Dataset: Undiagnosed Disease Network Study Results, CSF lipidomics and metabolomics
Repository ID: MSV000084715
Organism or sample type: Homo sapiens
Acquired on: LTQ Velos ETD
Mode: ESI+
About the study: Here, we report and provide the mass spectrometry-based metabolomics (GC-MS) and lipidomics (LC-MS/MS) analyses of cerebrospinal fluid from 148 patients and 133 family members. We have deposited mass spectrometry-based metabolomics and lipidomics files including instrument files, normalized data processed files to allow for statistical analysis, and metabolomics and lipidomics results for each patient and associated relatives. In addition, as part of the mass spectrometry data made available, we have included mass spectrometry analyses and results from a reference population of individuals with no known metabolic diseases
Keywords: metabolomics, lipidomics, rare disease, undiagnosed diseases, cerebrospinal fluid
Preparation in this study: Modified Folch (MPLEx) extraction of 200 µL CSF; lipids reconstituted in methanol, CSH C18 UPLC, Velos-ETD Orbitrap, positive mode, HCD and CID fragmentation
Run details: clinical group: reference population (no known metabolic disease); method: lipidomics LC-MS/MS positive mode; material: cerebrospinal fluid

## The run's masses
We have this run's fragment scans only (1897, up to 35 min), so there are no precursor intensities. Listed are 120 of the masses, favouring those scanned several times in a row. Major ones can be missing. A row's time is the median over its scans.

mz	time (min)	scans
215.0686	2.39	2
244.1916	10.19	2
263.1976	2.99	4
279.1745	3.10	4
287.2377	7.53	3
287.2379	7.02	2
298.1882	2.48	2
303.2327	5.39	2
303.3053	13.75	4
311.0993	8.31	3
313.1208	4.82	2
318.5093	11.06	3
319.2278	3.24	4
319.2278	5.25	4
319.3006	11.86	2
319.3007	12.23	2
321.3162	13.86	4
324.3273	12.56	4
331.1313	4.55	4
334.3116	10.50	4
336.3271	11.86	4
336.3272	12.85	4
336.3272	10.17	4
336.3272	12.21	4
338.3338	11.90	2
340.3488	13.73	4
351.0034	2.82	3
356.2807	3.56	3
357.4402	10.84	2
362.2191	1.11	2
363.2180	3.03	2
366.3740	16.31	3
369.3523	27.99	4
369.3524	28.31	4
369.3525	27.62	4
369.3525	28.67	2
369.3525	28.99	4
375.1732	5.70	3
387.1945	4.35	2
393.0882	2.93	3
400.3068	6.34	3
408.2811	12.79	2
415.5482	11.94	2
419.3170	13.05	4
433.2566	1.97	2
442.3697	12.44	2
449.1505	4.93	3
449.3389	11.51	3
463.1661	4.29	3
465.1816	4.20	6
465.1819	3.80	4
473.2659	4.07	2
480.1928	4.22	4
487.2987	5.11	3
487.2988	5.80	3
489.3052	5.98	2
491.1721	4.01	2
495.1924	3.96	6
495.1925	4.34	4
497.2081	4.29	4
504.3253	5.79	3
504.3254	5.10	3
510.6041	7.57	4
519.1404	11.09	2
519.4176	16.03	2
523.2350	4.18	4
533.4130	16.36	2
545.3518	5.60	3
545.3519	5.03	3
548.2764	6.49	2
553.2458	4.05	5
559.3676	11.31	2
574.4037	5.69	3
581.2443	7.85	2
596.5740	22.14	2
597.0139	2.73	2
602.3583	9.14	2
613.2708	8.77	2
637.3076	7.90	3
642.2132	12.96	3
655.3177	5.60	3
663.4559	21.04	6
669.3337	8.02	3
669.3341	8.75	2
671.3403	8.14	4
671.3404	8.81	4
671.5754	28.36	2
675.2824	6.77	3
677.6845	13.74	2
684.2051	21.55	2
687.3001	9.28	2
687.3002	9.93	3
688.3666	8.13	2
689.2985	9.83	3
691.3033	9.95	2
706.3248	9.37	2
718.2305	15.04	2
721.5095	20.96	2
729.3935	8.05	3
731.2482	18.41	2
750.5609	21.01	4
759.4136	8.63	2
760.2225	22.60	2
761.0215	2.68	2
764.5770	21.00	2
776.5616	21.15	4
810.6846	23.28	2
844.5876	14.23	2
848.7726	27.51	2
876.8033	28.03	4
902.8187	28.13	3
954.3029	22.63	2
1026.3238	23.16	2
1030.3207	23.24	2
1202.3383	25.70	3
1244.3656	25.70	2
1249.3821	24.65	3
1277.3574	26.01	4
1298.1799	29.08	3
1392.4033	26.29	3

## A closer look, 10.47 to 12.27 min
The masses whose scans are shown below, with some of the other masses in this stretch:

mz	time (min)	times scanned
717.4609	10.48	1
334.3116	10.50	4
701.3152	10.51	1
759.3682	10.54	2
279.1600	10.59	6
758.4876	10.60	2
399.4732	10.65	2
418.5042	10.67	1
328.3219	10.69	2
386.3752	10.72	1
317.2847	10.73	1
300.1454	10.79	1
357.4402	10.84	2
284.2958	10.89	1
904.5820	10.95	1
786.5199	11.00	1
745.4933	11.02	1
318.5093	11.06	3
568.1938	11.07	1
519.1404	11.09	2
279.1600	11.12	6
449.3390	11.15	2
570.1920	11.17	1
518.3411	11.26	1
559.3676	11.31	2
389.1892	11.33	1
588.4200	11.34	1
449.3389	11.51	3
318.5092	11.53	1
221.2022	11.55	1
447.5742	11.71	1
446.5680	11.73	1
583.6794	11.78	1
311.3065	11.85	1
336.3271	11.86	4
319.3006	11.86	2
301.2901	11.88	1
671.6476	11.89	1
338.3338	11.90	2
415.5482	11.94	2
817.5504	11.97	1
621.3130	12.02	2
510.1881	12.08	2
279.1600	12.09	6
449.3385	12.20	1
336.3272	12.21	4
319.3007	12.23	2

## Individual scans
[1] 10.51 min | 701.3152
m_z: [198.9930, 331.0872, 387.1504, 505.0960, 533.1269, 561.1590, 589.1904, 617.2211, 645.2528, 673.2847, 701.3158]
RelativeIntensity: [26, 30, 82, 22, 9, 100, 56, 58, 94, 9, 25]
Mass differences fit C4H8 to 645.2528. Candidate ion formulas, none certain: C42H42FN4O5+ 0.45. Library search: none.

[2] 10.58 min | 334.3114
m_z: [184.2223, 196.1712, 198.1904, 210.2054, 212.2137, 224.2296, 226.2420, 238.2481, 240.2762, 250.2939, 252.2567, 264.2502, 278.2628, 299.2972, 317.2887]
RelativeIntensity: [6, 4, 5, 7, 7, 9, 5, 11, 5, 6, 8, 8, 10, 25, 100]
Tentative composition C22H40NO+.

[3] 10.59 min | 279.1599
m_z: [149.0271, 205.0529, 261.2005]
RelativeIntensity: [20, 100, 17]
Ion formula C16H23O4+; adduct and structure open. A better scan would help confirm this. Much of the strong signal is not assigned to this ion.

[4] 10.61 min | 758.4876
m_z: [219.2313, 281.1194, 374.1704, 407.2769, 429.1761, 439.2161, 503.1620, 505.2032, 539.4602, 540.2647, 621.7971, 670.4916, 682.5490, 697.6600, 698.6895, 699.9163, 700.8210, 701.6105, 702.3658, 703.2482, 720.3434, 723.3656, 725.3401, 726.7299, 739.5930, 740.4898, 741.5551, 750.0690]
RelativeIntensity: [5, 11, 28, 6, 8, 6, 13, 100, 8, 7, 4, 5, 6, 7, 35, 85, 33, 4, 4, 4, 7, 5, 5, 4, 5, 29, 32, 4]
Tentative composition C44H64N5O6+. This ion alone may not settle the call.

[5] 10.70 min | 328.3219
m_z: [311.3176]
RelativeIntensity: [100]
Ion formula C20H42NO2+; adduct and structure open. A better scan would help confirm this.

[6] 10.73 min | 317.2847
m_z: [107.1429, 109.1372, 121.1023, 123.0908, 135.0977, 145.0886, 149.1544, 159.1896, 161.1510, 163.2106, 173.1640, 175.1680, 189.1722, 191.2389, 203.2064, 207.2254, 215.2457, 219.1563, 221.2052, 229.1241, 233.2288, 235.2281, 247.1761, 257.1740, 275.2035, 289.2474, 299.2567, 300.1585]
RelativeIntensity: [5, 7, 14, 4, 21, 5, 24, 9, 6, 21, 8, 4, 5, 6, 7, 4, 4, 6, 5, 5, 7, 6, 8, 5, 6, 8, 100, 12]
Tentative composition C22H37O+. This ion alone may not settle the call.

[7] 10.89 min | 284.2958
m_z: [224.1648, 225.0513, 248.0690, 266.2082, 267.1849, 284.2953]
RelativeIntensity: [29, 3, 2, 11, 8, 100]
Tentative composition C18H38NO+.

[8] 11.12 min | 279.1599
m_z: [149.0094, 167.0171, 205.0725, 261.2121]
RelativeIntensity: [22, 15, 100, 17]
Ion formula C16H23O4+; adduct and structure open. A better scan would help confirm this. Much of the strong signal is not assigned to this ion.

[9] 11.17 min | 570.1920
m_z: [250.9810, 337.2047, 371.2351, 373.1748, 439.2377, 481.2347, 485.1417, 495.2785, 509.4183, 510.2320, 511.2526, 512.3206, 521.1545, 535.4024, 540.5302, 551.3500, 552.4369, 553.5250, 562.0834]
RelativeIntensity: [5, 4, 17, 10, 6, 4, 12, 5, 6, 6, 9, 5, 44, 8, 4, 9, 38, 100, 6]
Tentative composition C28H32N3O8S+.

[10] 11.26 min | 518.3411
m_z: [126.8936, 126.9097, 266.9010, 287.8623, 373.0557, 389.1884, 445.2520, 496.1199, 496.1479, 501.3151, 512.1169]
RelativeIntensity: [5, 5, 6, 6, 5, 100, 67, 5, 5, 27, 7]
Tentative composition C30H49NO4P+. This ion alone may not settle the call. Estimated probability 0.73.
Peak formulas, by exact mass:
- 389.1884: C22H30O4P+
- 445.2520: C26H38O4P+ (C4H11N lost)
- 501.3151: C30H46O4P+ (NH3 lost)

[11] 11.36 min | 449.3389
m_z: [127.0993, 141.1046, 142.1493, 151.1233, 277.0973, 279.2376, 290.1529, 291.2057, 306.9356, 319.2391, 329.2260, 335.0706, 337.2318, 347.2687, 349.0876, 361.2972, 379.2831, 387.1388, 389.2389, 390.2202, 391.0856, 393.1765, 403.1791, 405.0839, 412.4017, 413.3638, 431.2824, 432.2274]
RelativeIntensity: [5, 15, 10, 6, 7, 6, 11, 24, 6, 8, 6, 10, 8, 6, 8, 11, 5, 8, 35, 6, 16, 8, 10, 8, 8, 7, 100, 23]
Tentative composition C26H45N2O4+. A better scan would help confirm this.

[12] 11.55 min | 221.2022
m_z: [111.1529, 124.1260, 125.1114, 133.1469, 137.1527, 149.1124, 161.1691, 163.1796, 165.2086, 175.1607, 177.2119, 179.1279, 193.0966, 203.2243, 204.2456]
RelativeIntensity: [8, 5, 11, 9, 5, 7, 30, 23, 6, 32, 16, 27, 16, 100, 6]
Mass differences fit CO2 to 177.2119, C2H6O to 175.1607. Formula: undetermined. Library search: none.

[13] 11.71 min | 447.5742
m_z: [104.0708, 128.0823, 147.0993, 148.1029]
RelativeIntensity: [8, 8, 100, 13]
Low-mass fragments fit 128.0823 C5H10N3O+, 104.0708 C4H10NO2+. Formula: undetermined. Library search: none.

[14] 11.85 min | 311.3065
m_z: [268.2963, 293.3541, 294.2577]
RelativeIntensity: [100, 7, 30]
Tentative composition C19H39N2O+. A better scan would help confirm this. Much of the strong signal is not assigned to this ion.

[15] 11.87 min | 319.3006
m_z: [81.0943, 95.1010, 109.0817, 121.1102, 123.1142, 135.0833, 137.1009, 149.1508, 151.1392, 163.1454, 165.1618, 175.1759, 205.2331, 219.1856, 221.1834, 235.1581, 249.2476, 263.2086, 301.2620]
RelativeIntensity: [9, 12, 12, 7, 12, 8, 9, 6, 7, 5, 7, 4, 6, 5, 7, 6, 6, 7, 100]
Ion formula C22H39O+; adduct and structure open. A better scan would help confirm this. Much of the strong signal is not assigned to this ion.

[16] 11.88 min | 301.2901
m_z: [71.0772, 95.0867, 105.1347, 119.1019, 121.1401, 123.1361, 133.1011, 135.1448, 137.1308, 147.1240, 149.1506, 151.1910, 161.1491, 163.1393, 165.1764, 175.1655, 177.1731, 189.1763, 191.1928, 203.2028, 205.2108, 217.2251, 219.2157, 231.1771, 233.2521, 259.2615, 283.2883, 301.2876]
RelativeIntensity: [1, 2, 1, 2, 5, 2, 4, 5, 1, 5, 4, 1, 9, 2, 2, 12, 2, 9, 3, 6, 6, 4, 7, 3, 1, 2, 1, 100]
Low-mass fragments fit 133.1011 C10H13+, 95.0867 C7H11+. Formula: undetermined. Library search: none.

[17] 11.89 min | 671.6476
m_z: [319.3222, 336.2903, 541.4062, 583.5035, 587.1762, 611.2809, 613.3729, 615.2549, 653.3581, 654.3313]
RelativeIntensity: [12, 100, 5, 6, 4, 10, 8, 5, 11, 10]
Tentatively the lipid FA 22:2 amide (C22H41NO, [2M+H]+). This ion alone may not settle the call. Estimated probability 0.54.
Peak formulas, by exact mass:
- 336.2903: C21H38NO2+

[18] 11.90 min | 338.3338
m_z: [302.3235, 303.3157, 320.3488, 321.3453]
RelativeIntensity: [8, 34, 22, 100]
Tentative composition C22H42NO+. What was isolated is the M+2 isotope of that ion.

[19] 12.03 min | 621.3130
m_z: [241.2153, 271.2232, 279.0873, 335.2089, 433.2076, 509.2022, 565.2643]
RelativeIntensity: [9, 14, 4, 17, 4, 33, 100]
Ion formula C33H51O7P2+; adduct and structure open. A better scan would help confirm this.

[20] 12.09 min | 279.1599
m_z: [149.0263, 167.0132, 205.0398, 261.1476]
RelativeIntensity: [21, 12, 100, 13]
C16H23O4+; most likely C16H22O4 as [M+H]+. No structure assigned. Much of the strong signal is not assigned to this ion.

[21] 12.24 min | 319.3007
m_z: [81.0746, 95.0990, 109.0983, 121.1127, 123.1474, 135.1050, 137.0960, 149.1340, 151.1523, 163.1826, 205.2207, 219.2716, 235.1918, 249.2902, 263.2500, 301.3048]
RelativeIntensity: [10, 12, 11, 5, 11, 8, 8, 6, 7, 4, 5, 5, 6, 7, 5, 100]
Ion formula C22H39O+; adduct and structure open. A better scan would help confirm this. Much of the strong signal is not assigned to this ion.

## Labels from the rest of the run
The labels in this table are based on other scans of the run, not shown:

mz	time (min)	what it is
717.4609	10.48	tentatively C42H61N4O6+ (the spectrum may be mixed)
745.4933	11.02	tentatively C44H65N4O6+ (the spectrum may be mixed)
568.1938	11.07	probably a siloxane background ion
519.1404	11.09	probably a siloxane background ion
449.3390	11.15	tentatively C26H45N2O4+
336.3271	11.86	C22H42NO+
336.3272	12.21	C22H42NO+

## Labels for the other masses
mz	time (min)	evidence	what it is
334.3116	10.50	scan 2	tentatively C22H40NO+
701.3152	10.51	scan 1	no label
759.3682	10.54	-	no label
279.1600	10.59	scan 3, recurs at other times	probably C16H23O4+ (the spectrum may be mixed) (perhaps background, or a peak's tail)
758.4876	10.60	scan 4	tentatively C44H64N5O6+
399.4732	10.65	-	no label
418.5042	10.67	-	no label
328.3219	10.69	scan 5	probably C20H42NO2+
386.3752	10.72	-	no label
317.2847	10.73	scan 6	tentatively C22H37O+
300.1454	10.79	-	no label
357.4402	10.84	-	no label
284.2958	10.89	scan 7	tentatively C18H38NO+
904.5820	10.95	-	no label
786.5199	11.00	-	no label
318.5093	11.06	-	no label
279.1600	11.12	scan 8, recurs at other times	probably C16H23O4+ (the spectrum may be mixed) (perhaps background, or a peak's tail)
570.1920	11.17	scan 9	tentatively C28H32N3O8S+
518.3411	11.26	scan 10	tentatively C30H49NO4P+
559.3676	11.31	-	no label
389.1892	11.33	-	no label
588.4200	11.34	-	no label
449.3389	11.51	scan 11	tentatively C26H45N2O4+
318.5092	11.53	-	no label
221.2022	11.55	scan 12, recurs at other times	no label (perhaps background, or a peak's tail)
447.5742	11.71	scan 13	no label
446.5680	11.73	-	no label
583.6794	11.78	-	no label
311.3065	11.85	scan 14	tentatively C19H39N2O+ (the spectrum may be mixed)
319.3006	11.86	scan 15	probably C22H39O+ (the spectrum may be mixed)
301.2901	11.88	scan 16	no label
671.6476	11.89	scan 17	tentatively FA 22:2 amide, C22H41NO [2M+H]+, usually a lab contaminant
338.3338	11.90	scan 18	perhaps an isotope peak of C22H42NO+
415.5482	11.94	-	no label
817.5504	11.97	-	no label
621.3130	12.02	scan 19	probably C33H51O7P2+
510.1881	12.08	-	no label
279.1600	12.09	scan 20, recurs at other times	probably C16H22O4 [M+H]+ (the spectrum may be mixed) (perhaps background, or a peak's tail)
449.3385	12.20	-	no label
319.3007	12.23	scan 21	probably C22H39O+ (the spectrum may be mixed)